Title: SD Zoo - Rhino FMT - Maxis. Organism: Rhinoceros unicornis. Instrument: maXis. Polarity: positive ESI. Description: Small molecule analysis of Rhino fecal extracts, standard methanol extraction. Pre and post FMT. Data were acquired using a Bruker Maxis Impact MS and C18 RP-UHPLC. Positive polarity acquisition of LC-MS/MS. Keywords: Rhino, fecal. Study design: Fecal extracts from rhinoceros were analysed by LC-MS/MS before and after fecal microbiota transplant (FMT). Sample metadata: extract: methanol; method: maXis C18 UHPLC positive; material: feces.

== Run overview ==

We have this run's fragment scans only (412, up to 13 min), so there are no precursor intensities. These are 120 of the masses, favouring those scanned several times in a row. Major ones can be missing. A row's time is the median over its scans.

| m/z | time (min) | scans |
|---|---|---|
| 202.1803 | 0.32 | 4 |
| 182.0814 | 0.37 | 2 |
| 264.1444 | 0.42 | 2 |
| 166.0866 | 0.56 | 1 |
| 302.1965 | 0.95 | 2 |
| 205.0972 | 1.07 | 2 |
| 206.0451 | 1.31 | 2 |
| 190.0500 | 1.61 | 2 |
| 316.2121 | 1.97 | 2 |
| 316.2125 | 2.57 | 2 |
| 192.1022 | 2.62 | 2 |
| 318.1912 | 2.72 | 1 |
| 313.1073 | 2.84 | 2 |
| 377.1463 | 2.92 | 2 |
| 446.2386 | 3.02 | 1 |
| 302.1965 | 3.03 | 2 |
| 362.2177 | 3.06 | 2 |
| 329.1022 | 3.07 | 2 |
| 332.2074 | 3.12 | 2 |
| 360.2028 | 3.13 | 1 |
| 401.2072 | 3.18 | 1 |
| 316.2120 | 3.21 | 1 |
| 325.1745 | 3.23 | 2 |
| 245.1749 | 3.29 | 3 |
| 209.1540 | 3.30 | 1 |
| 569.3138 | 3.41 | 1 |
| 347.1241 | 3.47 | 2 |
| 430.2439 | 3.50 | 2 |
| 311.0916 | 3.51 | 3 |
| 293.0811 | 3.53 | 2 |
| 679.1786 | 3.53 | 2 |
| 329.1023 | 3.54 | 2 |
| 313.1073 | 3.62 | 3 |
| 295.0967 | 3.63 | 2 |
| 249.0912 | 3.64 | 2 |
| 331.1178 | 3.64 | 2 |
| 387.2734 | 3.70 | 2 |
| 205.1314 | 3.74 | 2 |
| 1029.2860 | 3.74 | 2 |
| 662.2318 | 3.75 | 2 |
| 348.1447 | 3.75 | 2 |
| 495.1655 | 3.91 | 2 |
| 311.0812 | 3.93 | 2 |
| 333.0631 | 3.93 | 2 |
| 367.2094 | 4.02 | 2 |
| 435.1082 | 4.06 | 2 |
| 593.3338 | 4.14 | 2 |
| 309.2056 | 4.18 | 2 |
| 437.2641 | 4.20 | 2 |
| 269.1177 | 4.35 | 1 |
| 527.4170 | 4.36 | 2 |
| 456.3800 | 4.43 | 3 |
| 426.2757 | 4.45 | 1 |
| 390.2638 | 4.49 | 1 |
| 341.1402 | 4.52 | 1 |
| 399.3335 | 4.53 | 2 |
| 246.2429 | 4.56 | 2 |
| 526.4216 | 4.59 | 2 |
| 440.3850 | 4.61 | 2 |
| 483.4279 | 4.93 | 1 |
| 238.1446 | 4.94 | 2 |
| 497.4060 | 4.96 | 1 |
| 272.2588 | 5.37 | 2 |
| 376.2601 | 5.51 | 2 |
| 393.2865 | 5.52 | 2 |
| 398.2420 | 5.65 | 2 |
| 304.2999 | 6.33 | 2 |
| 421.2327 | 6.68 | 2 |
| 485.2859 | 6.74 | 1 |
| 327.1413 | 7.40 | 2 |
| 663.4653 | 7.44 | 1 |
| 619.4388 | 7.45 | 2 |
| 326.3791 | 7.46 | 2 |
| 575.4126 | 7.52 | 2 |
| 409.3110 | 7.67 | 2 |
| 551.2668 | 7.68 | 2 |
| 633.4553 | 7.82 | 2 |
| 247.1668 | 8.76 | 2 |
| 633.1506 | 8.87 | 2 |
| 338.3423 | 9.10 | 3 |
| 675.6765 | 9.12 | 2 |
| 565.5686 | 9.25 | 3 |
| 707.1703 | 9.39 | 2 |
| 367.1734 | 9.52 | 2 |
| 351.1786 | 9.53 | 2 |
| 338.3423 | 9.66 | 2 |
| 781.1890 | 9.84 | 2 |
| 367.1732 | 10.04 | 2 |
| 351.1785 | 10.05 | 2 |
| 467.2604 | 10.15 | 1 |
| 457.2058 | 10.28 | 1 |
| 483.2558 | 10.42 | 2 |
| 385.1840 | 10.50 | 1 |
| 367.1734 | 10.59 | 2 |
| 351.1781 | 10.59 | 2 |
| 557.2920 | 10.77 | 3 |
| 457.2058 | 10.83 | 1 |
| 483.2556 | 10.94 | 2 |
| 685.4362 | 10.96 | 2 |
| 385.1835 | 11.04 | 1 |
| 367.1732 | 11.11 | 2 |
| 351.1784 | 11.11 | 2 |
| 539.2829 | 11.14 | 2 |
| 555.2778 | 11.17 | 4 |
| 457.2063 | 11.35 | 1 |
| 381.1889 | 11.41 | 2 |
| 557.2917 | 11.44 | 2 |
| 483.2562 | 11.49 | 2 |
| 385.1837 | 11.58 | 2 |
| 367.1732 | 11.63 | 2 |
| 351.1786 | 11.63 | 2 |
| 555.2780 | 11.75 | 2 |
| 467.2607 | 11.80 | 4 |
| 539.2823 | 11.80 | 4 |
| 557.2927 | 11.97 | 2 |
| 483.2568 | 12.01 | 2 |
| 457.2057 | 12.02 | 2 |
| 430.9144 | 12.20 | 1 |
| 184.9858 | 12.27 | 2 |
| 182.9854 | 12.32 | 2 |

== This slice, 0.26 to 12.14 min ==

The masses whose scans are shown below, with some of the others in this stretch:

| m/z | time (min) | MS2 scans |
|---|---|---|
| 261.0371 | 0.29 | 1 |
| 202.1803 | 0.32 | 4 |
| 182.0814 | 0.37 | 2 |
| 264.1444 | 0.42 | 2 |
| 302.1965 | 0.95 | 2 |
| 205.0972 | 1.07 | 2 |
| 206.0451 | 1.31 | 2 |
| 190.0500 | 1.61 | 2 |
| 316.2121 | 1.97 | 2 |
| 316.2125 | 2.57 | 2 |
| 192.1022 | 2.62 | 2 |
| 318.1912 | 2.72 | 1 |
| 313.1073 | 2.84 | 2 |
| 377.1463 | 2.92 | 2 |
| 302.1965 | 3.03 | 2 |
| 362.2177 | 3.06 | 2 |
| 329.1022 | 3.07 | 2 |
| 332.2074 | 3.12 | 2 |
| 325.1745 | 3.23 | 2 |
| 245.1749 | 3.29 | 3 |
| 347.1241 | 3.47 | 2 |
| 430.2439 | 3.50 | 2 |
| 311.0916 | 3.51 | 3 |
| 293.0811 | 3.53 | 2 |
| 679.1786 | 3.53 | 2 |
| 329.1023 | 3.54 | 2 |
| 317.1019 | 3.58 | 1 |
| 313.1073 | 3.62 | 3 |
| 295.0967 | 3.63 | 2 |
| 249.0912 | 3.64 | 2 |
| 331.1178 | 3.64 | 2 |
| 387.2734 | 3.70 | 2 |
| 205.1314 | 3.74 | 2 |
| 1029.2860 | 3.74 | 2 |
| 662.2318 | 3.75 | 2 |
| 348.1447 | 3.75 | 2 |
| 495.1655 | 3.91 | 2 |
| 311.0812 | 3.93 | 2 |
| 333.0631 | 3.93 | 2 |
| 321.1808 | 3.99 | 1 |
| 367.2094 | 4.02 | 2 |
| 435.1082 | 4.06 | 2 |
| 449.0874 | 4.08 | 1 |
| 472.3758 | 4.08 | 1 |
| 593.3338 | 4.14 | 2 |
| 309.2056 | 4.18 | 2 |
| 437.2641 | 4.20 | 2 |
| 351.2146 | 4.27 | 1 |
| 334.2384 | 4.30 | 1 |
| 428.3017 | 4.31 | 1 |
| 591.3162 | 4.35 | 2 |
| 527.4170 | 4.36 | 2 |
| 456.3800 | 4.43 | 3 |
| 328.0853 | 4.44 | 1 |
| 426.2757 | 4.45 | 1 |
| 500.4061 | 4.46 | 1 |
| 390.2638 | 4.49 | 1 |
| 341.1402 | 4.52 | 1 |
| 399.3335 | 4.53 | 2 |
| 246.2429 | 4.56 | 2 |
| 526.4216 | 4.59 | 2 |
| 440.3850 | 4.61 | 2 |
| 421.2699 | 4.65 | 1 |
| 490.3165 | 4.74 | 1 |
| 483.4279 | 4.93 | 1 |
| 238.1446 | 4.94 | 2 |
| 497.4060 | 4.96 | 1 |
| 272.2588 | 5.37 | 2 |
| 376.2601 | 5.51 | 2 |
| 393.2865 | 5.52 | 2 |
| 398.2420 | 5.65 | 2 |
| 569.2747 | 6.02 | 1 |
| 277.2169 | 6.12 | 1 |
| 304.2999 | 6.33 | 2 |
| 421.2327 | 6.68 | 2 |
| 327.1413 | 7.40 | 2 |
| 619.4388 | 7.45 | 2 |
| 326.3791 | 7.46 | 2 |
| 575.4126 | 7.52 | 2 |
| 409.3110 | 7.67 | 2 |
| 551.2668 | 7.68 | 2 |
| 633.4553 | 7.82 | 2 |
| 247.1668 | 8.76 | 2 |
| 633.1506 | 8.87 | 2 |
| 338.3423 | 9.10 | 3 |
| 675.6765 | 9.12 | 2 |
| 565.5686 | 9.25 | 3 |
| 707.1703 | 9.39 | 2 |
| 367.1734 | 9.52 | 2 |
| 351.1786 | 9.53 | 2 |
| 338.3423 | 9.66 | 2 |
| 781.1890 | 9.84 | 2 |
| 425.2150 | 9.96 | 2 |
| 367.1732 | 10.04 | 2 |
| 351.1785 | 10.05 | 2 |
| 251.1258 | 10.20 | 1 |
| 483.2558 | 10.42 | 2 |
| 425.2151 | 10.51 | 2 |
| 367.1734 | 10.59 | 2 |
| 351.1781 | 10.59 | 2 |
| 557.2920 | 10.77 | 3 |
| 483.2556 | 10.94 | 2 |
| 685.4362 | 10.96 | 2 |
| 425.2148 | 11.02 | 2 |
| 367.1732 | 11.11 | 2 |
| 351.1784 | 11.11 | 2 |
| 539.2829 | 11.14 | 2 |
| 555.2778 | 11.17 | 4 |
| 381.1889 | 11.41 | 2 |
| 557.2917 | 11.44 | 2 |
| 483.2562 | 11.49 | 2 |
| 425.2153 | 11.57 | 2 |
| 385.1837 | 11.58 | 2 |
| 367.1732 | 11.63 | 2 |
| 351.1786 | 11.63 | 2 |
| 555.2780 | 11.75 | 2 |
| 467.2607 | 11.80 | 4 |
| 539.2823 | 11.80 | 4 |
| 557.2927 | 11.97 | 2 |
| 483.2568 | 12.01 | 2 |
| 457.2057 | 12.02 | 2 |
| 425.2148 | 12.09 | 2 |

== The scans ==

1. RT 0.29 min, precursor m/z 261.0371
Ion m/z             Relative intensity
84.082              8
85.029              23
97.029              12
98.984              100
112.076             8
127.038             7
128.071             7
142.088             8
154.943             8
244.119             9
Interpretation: C6H14O9P+; most likely C6H13O9P as [M+H]+. No structure assigned.
Assigned peaks: 85.029 C4H5O2+; 97.029 C5H5O2+; 98.984 H4O4P+ (C6H10O5 lost); 127.038 C6H7O3+
Candidates for C6H13O9P [M+H]+, with the chance of each: fructose 1-phosphate, O=C(COP(=O)(O)O)C(O)C(O)C(O)CO, p=0.19; not listed, p=0.81

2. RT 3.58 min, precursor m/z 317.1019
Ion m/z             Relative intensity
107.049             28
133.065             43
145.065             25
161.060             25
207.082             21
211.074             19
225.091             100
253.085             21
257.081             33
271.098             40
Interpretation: C17H17O6+; most likely C17H16O6 as [M+H]+. No structure assigned.
Assigned peaks: 107.049 C7H7O+; 133.065 C9H9O+ (C8H8O5 lost); 145.065 C10H9O+ (C7H8O5 lost); 161.060 C10H9O2+ (C7H8O4 lost); 207.082 C15H11O+ (C2H6O5 lost); 225.091 C15H13O2+ (C2H4O4 lost); 253.085 C16H13O3+ (CH2O2 + H2O lost); 257.081 C15H13O4+ (C2H4O2 lost); 271.098 C16H15O4+ (CH2O2 lost)

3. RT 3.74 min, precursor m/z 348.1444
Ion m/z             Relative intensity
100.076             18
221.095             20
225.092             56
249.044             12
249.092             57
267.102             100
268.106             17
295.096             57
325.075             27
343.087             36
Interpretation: Best ion formula, uncertain: C18H22NO6+. A better scan would help confirm this.
Assigned peaks: 225.092 C15H13O2+ (C3H9NO4 lost); 249.092 C17H13O2+; 267.102 C17H15O3+

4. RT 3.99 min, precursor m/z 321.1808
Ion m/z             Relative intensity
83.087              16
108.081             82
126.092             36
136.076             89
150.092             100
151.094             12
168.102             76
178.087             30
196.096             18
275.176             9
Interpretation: C17H25N2O4+; most likely C17H24N2O4 as [M+H]+. No structure assigned.
Assigned peaks: 83.087 C6H11+; 108.081 C7H10N+; 126.092 C7H12NO+ (C10H13NO3 lost); 136.076 C8H10NO+ (C9H15NO3 lost); 150.092 C9H12NO+ (C8H13NO3 lost); 168.102 C9H14NO2+ (C8H11NO2 lost); 178.087 C10H12NO2+ (C7H13NO2 lost); 275.176 C16H23N2O2+ (CH2O2 lost)

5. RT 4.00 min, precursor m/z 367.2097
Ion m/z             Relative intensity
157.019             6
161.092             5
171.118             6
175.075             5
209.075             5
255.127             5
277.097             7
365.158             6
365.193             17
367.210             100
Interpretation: Best ion formula, uncertain: C18H32NaO6+.

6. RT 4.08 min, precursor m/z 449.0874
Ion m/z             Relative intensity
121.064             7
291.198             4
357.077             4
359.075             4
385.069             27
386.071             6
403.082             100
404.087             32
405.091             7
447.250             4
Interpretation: Best ion formula, uncertain: C24H17O9+. A better scan would help confirm this.
Assigned peaks: 403.082 C23H15O7+ (CH2O2 lost)

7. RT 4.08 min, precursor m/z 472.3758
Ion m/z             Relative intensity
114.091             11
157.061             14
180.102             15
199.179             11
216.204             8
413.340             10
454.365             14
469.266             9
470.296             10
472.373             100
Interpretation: Best ion formula, uncertain: C25H50N3O5+. A better scan would help confirm this.

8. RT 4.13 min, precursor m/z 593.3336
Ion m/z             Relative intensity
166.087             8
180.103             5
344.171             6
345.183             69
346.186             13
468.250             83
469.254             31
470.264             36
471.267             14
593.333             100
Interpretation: [M+H]+ of C33H44N4O6; best candidate, uncertain: Urobilinogen, CCC1=C(C)C(Cc2[nH]c(Cc3[nH]c(CC4NC(=O)C(C)=C4CC)c(C)c3CCC(=O)O)c(CCC(=O)O)c2C)NC1=O. Class: Tetrapyrroles and derivatives.
Assigned peaks: 166.087 C9H12NO2+; 180.103 C10H14NO2+; 345.183 C19H25N2O4+; 468.250 C26H34N3O5+ (C7H11NO lost); 470.264 C26H36N3O5+ (C7H9NO lost); 593.333 C33H45N4O6+ (precursor)
Candidates for C33H44N4O6 [M+H]+, with the chance of each: Urobilinogen, CCC1=C(C)C(Cc2[nH]c(Cc3[nH]c(CC4NC(=O)C(C)=C4CC)c(C)c3CCC(=O)O)c(CCC(=O)O)c2C)NC1=O, p=0.58; CCC=C(C)C(Cc1[nH]c(C=C2N=C(CC3NC(=O)C(C)=C3CC)C(C)=C2CCC(=O)O)c(CCC(=O)O)c1C)NC=O, p=0.04; CCC1=C(C)C(Cc2[nH]c(Cc3[nH]c(CC4NC(=O)C(CC)=C4C)c(C)c3CCC(=O)O)c(CCC(=O)O)c2C)NC1=O, p=0.04; not listed, p=0.34

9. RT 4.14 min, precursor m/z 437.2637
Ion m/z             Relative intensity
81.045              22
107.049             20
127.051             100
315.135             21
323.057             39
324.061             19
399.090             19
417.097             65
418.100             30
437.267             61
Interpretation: Best ion formula, uncertain: C23H37N2O6+. A better scan would help confirm this. Some main peaks are unassigned, so the spectrum may be mixed.

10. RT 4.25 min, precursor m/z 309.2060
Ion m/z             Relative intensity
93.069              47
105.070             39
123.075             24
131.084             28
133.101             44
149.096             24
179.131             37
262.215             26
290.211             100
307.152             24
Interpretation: Best ion formula, uncertain: C18H29O4+.

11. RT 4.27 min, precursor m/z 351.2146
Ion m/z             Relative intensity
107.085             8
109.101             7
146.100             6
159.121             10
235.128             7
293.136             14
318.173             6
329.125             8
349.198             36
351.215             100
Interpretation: Best ion formula, uncertain: C18H32NaO5+. This spectrum alone may not be enough to confirm it.

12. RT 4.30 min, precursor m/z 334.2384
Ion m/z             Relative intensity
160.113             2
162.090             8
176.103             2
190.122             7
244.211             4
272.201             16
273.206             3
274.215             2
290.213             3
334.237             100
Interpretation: Best ion formula, uncertain: C20H32NO3+.
Assigned peaks: 160.113 C11H14N+ (C9H18O3 lost); 190.122 C12H16NO+ (C8H16O2 lost); 272.201 C18H26NO+ (C2H6O2 lost); 290.213 C18H28NO2+ (C2H4O lost); 334.237 C20H32NO3+ (precursor)

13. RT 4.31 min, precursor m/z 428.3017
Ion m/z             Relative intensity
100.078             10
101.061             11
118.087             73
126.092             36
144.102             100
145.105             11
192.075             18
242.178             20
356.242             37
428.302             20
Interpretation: Best ion formula, uncertain: C23H42NO6+.
Assigned peaks: 118.087 C5H12NO2+; 126.092 C7H12NO+; 144.102 C7H14NO2+; 356.242 C19H34NO5+ (C4H8O lost); 428.302 C23H42NO6+ (precursor)
Candidates, with the chance of each: CCCCCCC(CCCCCC(C(=O)O)C(=O)O)COC(=O)C1CCN(C)CC1 as [M+H]+, p=0.14; COC1CCC2(C)OCC(C)C3CC(C)C(OC(C)=O)C4C(CC1(C)O)OC2C34 as [M+NH4]+, p=0.05; not listed, p=0.81

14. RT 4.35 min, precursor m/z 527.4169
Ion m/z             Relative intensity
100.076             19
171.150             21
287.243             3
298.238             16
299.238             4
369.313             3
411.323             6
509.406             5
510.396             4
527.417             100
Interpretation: C28H55N4O5+; most likely C28H54N4O5 as [M+H]+. No structure assigned. Class: Fatty Acyls.
Assigned peaks: 100.076 C5H10NO+; 171.150 C9H19N2O+; 298.238 C17H32NO3+; 369.313 C21H41N2O3+ (C7H14N2O2 lost); 411.323 C23H43N2O4+ (C5H12N2O lost); 509.406 C28H53N4O4+ (H2O lost); 527.417 C28H55N4O5+ (precursor)

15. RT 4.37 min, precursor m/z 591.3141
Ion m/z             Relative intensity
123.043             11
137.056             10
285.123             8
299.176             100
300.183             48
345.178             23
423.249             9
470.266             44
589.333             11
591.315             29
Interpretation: No annotation.

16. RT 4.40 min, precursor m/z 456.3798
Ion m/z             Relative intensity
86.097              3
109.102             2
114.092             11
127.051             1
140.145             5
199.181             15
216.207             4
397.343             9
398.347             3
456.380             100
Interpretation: Tentative formulas, best first: C25H50N3O4+ 0.66. Top candidate: [M+H]+ of C25H49N3O4. Assuming C25H50N3O4+: fragments: 397.343 C23H45N2O3+, 216.207 C11H26N3O+, 199.181 C11H23N2O+, 127.051 C5H7N2O2+, 114.092 C6H12NO+, 109.102 C8H13+, 86.097 C5H12N+.

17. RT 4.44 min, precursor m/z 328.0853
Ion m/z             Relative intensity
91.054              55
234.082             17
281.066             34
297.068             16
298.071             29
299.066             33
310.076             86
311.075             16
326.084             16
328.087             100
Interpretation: Best ion formula, uncertain: C17H15ClN3O2+.

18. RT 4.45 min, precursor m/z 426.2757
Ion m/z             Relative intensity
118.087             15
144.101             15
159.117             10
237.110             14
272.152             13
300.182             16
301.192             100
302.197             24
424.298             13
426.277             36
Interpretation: Best ion formula, uncertain: C25H36N3O3+.
Assigned peaks: 118.087 C5H12NO2+; 159.117 C12H15+; 272.152 C16H20N2O2+•; 301.192 C18H25N2O2+ (C7H11NO lost); 426.277 C25H36N3O3+ (precursor)

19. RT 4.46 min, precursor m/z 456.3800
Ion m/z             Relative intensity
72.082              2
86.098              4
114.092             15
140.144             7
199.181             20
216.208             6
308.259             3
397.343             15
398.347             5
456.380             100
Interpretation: Best formula C25H49N3O4 as [M+H]+; not identified further.
Assigned peaks: 72.082 C4H10N+; 86.098 C5H12N+; 114.092 C6H12NO+; 140.144 C9H18N+; 199.181 C11H23N2O+; 216.208 C11H26N3O+; 308.259 C19H34NO2+ (C6H16N2O2 lost); 397.343 C23H45N2O3+ (C2H5NO lost); 456.380 C25H50N3O4+ (precursor)

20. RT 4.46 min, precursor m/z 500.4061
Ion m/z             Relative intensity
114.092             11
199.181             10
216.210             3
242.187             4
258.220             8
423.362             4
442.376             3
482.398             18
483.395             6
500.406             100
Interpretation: Best ion formula, uncertain: C27H54N3O5+.
Assigned peaks: 114.092 C6H12NO+; 199.181 C11H23N2O+; 242.187 C12H24N3O2+; 482.398 C27H52N3O4+ (H2O lost); 500.406 C27H54N3O5+ (precursor)

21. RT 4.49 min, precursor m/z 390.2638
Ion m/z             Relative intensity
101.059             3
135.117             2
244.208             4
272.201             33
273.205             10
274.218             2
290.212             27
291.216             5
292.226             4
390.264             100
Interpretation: C23H36NO4+; most likely C23H35NO4 as [M+H]+. No structure assigned.
Assigned peaks: 135.117 C10H15+; 244.208 C17H26N+ (C6H10O4 lost); 272.201 C18H26NO+ (C5H10O3 lost); 274.218 C18H28NO+ (C5H8O3 lost); 290.212 C18H28NO2+ (C5H8O2 lost); 390.264 C23H36NO4+ (precursor)

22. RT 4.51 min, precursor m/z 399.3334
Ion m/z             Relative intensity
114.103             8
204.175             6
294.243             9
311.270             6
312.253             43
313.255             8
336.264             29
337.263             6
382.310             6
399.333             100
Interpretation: C21H43N4O3+; most likely C21H42N4O3 as [M+H]+. No structure assigned.
Assigned peaks: 114.103 C5H12N3+; 204.175 C14H22N+; 294.243 C18H32NO2+ (C3H11N3O lost); 311.270 C18H35N2O2+ (C3H8N2O lost); 312.253 C18H34NO3+ (C3H9N3 lost); 336.264 C19H34N3O2+; 337.263 C20H35NO3+•; 399.333 C21H43N4O3+ (precursor)

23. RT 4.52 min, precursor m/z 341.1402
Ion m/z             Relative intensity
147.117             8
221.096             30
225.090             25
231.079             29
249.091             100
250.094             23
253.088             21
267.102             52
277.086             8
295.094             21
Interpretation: Best ion formula, uncertain: C20H21O5+. A better scan would help confirm this.
Assigned peaks: 147.117 C11H15+ (C9H6O5 lost); 221.096 C16H13O+ (C4H8O4 lost); 249.091 C17H13O2+ (C3H8O3 lost); 267.102 C17H15O3+ (C3H6O2 lost); 277.086 C18H13O3+
Candidates for C20H20O5 [M+H]+, with the chance of each: 3-[6-(3-ethoxy-3-oxopropyl)dibenzofuran-4-yl]propanoic acid, CCOC(=O)CCc1cccc2c1oc1c(CCC(=O)O)cccc12, p=0.12; CCOC1(C)c2ccc3c(c2CCC1O)C(=O)C(=O)c1c(C)coc1-3, p=0.09; not listed, p=0.79

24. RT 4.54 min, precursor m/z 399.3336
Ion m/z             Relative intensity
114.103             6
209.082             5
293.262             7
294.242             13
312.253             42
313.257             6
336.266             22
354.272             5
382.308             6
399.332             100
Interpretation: C21H43N4O3+; most likely C21H42N4O3 as [M+H]+. No structure assigned.
Assigned peaks: 114.103 C5H12N3+; 312.253 C18H34NO3+ (C3H9N3 lost); 336.266 C19H34N3O2+; 382.308 C21H40N3O3+ (NH3 lost); 399.332 C21H43N4O3+ (precursor)

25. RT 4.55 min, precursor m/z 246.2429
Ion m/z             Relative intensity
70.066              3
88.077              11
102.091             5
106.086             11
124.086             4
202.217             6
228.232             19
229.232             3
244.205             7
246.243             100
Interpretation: The ion is C14H32NO2+.
Assigned peaks: 202.217 C12H28NO+ (C2H4O lost); 228.232 C14H30NO+ (H2O lost); 246.243 C14H32NO2+ (precursor)

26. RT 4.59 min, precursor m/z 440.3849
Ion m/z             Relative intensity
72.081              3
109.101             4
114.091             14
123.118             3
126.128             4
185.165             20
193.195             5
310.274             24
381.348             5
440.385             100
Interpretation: Best ion formula, uncertain: C25H50N3O3+.
Assigned peaks: 72.081 C4H10N+; 109.101 C8H13+; 114.091 C6H12NO+; 123.118 C9H15+; 126.128 C8H16N+; 185.165 C10H21N2O+; 193.195 C14H25+; 310.274 C19H36NO2+ (C6H14N2O lost); 381.348 C23H45N2O2+ (C2H5NO lost); 440.385 C25H50N3O3+ (precursor)

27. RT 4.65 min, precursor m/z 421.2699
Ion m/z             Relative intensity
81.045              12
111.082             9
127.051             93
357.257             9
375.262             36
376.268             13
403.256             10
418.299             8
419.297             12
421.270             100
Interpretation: Best ion formula, uncertain: C23H37N2O5+.
Assigned peaks: 81.045 C4H5N2+; 127.051 C5H7N2O2+; 421.270 C23H37N2O5+ (precursor)

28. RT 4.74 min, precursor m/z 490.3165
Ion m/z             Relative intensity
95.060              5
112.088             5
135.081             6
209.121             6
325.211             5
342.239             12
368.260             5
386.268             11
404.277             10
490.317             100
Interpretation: Best ion formula, uncertain: C28H44NO6+. A better scan would help confirm this.

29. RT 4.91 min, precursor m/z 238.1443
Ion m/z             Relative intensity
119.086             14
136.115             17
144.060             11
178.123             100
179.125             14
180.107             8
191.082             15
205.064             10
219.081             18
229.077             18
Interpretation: The ion is C13H20NO3+.
Assigned peaks: 119.086 C9H11+ (C4H9NO3 lost); 178.123 C11H16NO+ (C2H4O2 lost)

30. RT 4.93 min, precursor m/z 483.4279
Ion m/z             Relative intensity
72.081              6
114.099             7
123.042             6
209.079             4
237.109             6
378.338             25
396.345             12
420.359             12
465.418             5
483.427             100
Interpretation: Best ion formula, uncertain: C27H55N4O3+.
Assigned peaks: 72.081 C4H10N+; 378.338 C24H44NO2+ (C3H11N3O lost); 420.359 C25H46N3O2+; 465.418 C27H53N4O2+ (H2O lost); 483.427 C27H55N4O3+ (precursor)

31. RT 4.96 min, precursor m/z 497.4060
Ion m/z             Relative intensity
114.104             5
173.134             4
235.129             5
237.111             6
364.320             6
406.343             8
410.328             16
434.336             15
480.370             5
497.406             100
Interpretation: Neutral losses: C3H9NO2 to 406.343. Fragments with one fitting formula: 173.134 C13H17+.

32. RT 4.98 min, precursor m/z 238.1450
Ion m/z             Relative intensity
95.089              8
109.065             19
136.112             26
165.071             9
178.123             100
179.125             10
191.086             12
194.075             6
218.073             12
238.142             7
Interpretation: C13H20NO3+; most likely C13H19NO3 as [M+H]+. No structure assigned. A better scan would help confirm this.
Assigned peaks: 109.065 C7H9O+ (C6H11NO2 lost); 136.112 C9H14N+ (C4H6O3 lost); 178.123 C11H16NO+ (C2H4O2 lost); 238.142 C13H20NO3+ (precursor)

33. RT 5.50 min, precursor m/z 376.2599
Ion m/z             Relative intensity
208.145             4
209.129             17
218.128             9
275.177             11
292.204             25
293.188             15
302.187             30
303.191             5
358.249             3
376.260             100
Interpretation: The ion is C21H34N3O3+. Class: Benzene and substituted derivatives.
Assigned peaks: 208.145 C11H18N3O+ (C10H16O2 lost); 209.129 C11H17N2O2+ (C10H17NO lost); 218.128 C12H16N3O+ (C9H18O2 lost); 275.177 C16H23N2O2+ (C5H11NO lost); 292.204 C16H26N3O2+ (C5H8O lost); 293.188 C16H25N2O3+ (C5H9N lost); 302.187 C17H24N3O2+ (C4H10O lost); 358.249 C21H32N3O2+ (H2O lost); 376.260 C21H34N3O3+ (precursor)

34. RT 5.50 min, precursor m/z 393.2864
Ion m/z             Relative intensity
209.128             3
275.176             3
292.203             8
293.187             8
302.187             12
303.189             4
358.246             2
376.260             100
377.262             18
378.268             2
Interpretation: [M+NH4]+ of C21H33N3O3; best candidate, uncertain: CC(C)(C)C(=O)Nc1cc(NC(=O)C(C)(C)C)cc(NC(=O)C(C)(C)C)c1. Class: Benzene and substituted derivatives.
Assigned peaks: 292.203 C16H26N3O2+ (C5H11NO lost); 293.187 C16H25N2O3+ (C5H12N2 lost); 302.187 C19H26O3+•; 376.260 C21H34N3O3+ (NH3 lost)
Candidates for C21H33N3O3 [M+NH4]+, with the chance of each: CC(C)(C)C(=O)Nc1cc(NC(=O)C(C)(C)C)cc(NC(=O)C(C)(C)C)c1, p=0.67; N-[3,5-bis(2-methylbutanoylamino)phenyl]-2-methylbutanamide, CCC(C)C(=O)Nc1cc(NC(=O)C(C)CC)cc(NC(=O)C(C)CC)c1, p=0.05; not listed, p=0.28

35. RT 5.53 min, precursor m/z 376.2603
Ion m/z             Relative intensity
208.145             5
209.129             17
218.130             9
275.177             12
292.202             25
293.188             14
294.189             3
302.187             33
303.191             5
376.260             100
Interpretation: Elutes with scan 34, and together they fit one molecule, C21H33N3O3, as [M+NH4]+ there and [M+H]+ here. So this ion is probably C21H34N3O3+.
Assigned peaks: 208.145 C11H18N3O+ (C10H16O2 lost); 209.129 C11H17N2O2+ (C10H17NO lost); 218.130 C12H16N3O+ (C9H18O2 lost); 275.177 C16H23N2O2+ (C5H11NO lost); 292.202 C16H26N3O2+ (C5H8O lost); 293.188 C19H23N3+•; 302.187 C17H24N3O2+ (C4H10O lost); 376.260 C21H34N3O3+ (precursor)

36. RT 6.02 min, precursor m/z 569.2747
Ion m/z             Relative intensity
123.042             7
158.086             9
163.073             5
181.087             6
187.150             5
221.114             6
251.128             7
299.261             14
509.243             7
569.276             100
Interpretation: Best formula C26H33FN10O4 as [M+H]+; not identified further.
Assigned peaks: 187.150 C11H20FO+; 509.243 C25H30FN8O3+ (CH4N2O lost); 569.276 C26H34FN10O4+ (precursor)

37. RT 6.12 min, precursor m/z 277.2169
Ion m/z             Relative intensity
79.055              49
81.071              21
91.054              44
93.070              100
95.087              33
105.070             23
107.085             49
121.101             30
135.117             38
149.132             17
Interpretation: The ion is C18H29O2+. Class: Fatty Acyls.
Assigned peaks: 79.055 C6H7+ (C12H22O2 lost); 81.071 C6H9+ (C12H20O2 lost); 91.054 C7H7+ (C11H22O2 lost); 93.070 C7H9+ (C11H20O2 lost); 95.087 C7H11+ (C11H18O2 lost); 105.070 C8H9+ (C10H20O2 lost); 107.085 C8H11+ (C10H18O2 lost); 121.101 C9H13+ (C9H16O2 lost); 135.117 C10H15+ (C8H14O2 lost); 149.132 C11H17+ (C7H12O2 lost)

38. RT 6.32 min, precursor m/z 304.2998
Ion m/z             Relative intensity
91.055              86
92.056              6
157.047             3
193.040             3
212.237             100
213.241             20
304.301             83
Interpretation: [M]+ of C21H38N: Benzododecinium, CCCCCCCCCCCC[N+](C)(C)Cc1ccccc1, or an isomer much like it. Class: Benzene and substituted derivatives.
Assigned peaks: 91.055 C7H7+; 212.237 C14H30N+ (C7H8 lost); 304.301 C21H38N+ (precursor)

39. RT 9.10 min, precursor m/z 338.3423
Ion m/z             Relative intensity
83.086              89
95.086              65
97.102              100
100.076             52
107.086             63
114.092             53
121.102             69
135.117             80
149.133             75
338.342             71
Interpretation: The ion is C22H44NO+. Class: Fatty Acyls.
Assigned peaks: 83.086 C6H11+; 95.086 C7H11+; 97.102 C7H13+; 100.076 C5H10NO+; 107.086 C8H11+; 114.092 C6H12NO+; 121.102 C9H13+; 135.117 C10H15+; 149.133 C11H17+; 338.342 C22H44NO+ (precursor)

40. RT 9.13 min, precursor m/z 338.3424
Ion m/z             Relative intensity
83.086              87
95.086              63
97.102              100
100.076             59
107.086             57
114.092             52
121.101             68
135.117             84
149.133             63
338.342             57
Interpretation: The ion is C22H44NO+. Class: Fatty Acyls.
Assigned peaks: 83.086 C6H11+; 95.086 C7H11+; 97.102 C7H13+; 100.076 C5H10NO+; 107.086 C8H11+; 114.092 C6H12NO+; 121.101 C9H13+; 135.117 C10H15+; 149.133 C11H17+; 338.342 C22H44NO+ (precursor)

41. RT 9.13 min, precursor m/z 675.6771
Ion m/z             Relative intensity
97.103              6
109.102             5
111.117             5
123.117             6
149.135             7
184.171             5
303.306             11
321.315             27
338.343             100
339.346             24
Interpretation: The ion is C44H87N2O2+. Class: Fatty Acyls.
Assigned peaks: 109.102 C8H13+; 111.117 C8H15+; 123.117 C9H15+; 184.171 C11H22NO+; 303.306 C22H39+; 321.315 C22H41O+; 338.343 C22H44NO+

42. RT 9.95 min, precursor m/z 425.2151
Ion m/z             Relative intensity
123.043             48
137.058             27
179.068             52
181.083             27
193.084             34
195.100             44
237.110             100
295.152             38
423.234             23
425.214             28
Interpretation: C20H34NaO8+; most likely C20H34O8 as [M+Na]+. No structure assigned.
Assigned peaks: 137.058 C6H10NaO2+; 179.068 C8H12NaO3+; 193.084 C9H14NaO3+; 195.100 C9H16NaO3+; 295.152 C14H24NaO5+ (C6H10O3 lost); 425.214 C20H34NaO8+ (precursor)

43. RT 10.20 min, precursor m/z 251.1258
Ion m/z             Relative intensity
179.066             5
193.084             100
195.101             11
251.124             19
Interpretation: The ion is C12H20NaO4+.
Assigned peaks: 193.084 C9H14NaO3+ (C3H6O lost); 195.101 C9H16NaO3+ (C3H4O lost); 251.124 C12H20NaO4+ (precursor)

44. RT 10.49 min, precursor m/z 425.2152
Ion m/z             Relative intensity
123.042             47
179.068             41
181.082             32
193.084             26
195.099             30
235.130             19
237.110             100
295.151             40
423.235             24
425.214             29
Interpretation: C20H34NaO8+; most likely C20H34O8 as [M+Na]+. No structure assigned.
Assigned peaks: 179.068 C8H12NaO3+; 193.084 C9H14NaO3+; 195.099 C9H16NaO3+; 235.130 C12H20NaO3+ (C8H14O5 lost); 295.151 C14H24NaO5+ (C6H10O3 lost); 425.214 C20H34NaO8+ (precursor)

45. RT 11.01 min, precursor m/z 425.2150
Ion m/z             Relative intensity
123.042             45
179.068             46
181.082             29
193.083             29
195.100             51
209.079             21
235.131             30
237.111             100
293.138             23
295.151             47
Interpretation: C20H34NaO8+; most likely C20H34O8 as [M+Na]+. No structure assigned.
Assigned peaks: 179.068 C8H12NaO3+; 193.083 C9H14NaO3+; 195.100 C9H16NaO3+; 209.079 C9H14NaO4+; 235.131 C12H20NaO3+ (C8H14O5 lost)

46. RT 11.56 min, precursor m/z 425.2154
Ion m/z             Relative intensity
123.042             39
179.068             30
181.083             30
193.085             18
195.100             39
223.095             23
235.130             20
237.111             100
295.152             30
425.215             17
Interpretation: C20H34NaO8+; most likely C20H34O8 as [M+Na]+. No structure assigned.
Assigned peaks: 179.068 C8H12NaO3+; 181.083 C8H14NaO3+; 193.085 C9H14NaO3+; 195.100 C9H16NaO3+; 223.095 C10H16NaO4+; 295.152 C14H24NaO5+ (C6H10O3 lost); 425.215 C20H34NaO8+ (precursor)

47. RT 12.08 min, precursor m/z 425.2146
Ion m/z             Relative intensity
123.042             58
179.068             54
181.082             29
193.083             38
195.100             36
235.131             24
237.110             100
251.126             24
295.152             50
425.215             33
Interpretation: C20H34NaO8+; most likely C20H34O8 as [M+Na]+. No structure assigned.
Assigned peaks: 179.068 C8H12NaO3+; 193.083 C9H14NaO3+; 195.100 C9H16NaO3+; 235.131 C12H20NaO3+ (C8H14O5 lost); 251.126 C12H20NaO4+ (C8H14O4 lost); 295.152 C14H24NaO5+ (C6H10O3 lost); 425.215 C20H34NaO8+ (precursor)

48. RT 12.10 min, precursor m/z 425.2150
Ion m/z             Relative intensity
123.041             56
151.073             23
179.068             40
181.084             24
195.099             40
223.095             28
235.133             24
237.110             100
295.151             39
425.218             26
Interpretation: C20H34NaO8+; most likely C20H34O8 as [M+Na]+. No structure assigned.
Assigned peaks: 151.073 C7H12NaO2+; 179.068 C8H12NaO3+; 181.084 C8H14NaO3+; 195.099 C9H16NaO3+; 223.095 C10H16NaO4+; 235.133 C14H19O3+; 295.151 C14H24NaO5+ (C6H10O3 lost); 425.218 C20H34NaO8+ (precursor)

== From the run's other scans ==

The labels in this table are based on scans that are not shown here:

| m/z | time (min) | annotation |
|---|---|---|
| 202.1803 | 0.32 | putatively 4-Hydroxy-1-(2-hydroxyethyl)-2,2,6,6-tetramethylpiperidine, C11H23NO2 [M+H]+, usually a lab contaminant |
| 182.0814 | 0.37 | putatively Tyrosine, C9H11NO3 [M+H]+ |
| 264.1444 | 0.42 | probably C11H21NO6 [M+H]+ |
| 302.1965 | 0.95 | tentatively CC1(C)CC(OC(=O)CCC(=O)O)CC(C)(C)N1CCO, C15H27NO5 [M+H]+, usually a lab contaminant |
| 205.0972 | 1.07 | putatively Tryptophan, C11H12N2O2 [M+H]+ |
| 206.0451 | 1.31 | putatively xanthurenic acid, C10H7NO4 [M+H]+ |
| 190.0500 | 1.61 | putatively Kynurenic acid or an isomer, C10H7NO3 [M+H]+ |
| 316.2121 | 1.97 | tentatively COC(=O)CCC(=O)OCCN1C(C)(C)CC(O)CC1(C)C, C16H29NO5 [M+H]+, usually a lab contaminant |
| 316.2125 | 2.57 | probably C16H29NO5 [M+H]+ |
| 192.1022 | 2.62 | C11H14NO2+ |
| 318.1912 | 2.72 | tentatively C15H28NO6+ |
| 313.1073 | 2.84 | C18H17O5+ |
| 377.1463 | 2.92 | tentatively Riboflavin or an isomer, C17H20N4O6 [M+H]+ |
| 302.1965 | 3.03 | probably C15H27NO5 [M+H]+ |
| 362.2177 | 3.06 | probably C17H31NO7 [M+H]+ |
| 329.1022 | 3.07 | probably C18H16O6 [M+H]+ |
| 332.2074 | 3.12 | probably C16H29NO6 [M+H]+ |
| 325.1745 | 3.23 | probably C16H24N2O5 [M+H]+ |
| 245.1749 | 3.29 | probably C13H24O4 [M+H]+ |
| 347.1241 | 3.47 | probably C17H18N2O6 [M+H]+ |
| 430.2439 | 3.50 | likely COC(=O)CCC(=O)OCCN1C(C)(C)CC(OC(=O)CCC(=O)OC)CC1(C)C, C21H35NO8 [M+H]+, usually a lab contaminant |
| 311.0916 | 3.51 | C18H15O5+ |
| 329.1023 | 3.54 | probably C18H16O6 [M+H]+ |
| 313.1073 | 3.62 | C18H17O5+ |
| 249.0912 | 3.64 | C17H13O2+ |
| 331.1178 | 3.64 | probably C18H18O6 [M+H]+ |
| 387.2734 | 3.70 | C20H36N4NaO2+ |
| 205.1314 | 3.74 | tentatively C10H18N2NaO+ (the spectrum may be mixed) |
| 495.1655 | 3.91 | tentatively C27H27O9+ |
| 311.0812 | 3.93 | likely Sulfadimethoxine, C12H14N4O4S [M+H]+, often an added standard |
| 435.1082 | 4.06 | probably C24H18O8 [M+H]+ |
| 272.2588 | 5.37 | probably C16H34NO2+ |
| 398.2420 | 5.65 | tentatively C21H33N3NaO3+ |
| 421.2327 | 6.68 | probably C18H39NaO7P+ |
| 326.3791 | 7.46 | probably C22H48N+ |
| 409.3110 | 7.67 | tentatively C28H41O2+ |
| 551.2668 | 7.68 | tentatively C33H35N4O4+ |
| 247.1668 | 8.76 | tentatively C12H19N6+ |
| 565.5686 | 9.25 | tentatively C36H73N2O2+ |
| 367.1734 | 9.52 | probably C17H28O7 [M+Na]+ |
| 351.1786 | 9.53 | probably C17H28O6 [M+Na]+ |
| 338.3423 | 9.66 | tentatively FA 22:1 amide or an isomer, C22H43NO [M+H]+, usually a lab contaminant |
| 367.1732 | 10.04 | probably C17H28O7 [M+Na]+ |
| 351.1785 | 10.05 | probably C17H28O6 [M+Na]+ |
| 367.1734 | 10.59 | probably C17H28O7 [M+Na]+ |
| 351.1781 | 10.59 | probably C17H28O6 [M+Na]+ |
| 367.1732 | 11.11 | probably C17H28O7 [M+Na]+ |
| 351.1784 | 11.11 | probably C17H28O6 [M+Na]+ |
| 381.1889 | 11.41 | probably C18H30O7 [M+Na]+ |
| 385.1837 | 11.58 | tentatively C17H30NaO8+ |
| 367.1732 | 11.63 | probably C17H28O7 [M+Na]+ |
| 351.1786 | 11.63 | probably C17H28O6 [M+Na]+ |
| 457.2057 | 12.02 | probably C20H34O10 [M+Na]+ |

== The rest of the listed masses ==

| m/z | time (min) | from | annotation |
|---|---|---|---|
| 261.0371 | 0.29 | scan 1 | probably C6H13O9P [M+H]+ |
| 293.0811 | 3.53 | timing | probably [M+H-2H2O]+ of the molecule that gives 329.1023 (C18H16O6) |
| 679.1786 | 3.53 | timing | probably [2M+Na]+ of the molecule that gives 329.1023 (C18H16O6) |
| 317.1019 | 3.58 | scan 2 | probably C17H16O6 [M+H]+ |
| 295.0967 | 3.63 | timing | probably [M+H-2H2O]+ of the molecule that gives 331.1178 (C18H18O6) |
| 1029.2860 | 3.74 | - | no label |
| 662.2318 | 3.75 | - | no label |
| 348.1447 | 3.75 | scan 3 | tentatively C18H22NO6+ |
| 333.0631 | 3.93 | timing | probably [M+Na]+ of the molecule that gives 311.0812 (likely Sulfadimethoxine), often an added standard |
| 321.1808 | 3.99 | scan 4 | probably C17H24N2O4 [M+H]+ |
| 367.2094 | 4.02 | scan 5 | tentatively C18H32NaO6+ |
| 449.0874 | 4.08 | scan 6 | tentatively C24H17O9+ |
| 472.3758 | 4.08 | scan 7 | tentatively C25H50N3O5+ |
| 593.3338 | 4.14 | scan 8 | tentatively Urobilinogen, C33H44N4O6 [M+H]+ |
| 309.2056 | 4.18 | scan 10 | tentatively C18H29O4+ |
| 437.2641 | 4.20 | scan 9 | tentatively C23H37N2O6+ (the spectrum may be mixed) |
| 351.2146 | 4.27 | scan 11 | tentatively C18H32NaO5+ |
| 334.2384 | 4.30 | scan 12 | tentatively C20H32NO3+ |
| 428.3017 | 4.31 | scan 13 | tentatively C23H42NO6+ |
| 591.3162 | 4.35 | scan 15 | no label |
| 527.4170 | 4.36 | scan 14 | probably C28H54N4O5 [M+H]+ |
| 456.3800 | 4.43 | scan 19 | probably C25H49N3O4 [M+H]+ |
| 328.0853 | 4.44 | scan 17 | tentatively C17H15ClN3O2+ |
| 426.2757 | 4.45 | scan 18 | tentatively C25H36N3O3+ |
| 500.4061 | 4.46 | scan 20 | tentatively C27H54N3O5+ |
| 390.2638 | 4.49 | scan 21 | probably C23H35NO4 [M+H]+ |
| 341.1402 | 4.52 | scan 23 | tentatively C20H21O5+ |
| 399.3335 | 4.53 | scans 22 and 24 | probably C21H42N4O3 [M+H]+ |
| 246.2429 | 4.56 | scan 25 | C14H32NO2+ |
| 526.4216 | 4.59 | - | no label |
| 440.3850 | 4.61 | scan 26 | tentatively C25H50N3O3+ |
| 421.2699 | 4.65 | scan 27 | tentatively C23H37N2O5+ |
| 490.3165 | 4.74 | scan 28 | tentatively C28H44NO6+ |
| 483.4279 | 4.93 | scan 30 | tentatively C27H55N4O3+ |
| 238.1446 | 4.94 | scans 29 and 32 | probably C13H19NO3 [M+H]+ |
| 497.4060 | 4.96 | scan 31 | no label |
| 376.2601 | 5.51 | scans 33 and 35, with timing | probably [M+H]+ of the molecule that gives 393.2865 (C21H33N3O3), usually a lab contaminant |
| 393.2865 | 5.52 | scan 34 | tentatively CC(C)(C)C(=O)Nc1cc(NC(=O)C(C)(C)C)cc(NC(=O)C(C)(C)C)c1, C21H33N3O3 [M+NH4]+, usually a lab contaminant |
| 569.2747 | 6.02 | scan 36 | probably C26H33FN10O4 [M+H]+ |
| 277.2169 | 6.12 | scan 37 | C18H29O2+ |
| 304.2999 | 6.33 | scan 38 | Benzododecinium or an isomer, C21H38N [M]+, usually a lab contaminant |
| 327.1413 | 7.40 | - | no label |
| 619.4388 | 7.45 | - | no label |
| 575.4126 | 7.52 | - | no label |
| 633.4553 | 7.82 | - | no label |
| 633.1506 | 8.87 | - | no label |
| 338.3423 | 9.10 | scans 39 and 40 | C22H44NO+ |
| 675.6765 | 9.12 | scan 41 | C44H87N2O2+ |
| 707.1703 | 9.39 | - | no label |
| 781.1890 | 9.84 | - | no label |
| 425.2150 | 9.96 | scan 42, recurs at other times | probably C20H34O8 [M+Na]+ (perhaps background, or a peak's tail) |
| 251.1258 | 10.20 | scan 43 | C12H20NaO4+ |
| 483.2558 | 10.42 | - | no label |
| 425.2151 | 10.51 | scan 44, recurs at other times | probably C20H34O8 [M+Na]+ (perhaps background, or a peak's tail) |
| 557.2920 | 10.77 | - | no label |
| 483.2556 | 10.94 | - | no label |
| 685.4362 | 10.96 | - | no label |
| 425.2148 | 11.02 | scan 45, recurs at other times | probably C20H34O8 [M+Na]+ (perhaps background, or a peak's tail) |
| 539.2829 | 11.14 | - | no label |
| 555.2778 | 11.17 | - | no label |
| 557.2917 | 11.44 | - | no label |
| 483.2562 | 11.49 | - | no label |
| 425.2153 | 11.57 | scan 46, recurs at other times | probably C20H34O8 [M+Na]+ (perhaps background, or a peak's tail) |
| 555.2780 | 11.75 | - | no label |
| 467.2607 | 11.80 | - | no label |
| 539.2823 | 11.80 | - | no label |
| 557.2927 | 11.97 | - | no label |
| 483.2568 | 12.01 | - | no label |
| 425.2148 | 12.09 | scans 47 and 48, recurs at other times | probably C20H34O8 [M+Na]+ (perhaps background, or a peak's tail) |

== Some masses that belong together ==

- At 3.54 min, 3 masses probably come from one molecule, C18H16O6: 329.1023 [M+H]+, 293.0811 [M+H-2H2O]+ and 679.1786 [2M+Na]+.
- At 3.64 min, 2 masses probably come from one molecule, C18H18O6: 331.1178 [M+H]+ and 295.0967 [M+H-2H2O]+.
- At 3.93 min, 2 masses probably come from one molecule, likely Sulfadimethoxine (C12H14N4O4S), often an added standard: 311.0812 [M+H]+ and 333.0631 [M+Na]+.
- At 5.52 min, 2 masses probably come from one molecule, tentatively CC(C)(C)C(=O)Nc1cc(NC(=O)C(C)(C)C)cc(NC(=O)C(C)(C)C)c1 (C21H33N3O3), usually a lab contaminant: 393.2865 [M+NH4]+ and 376.2601 [M+H]+.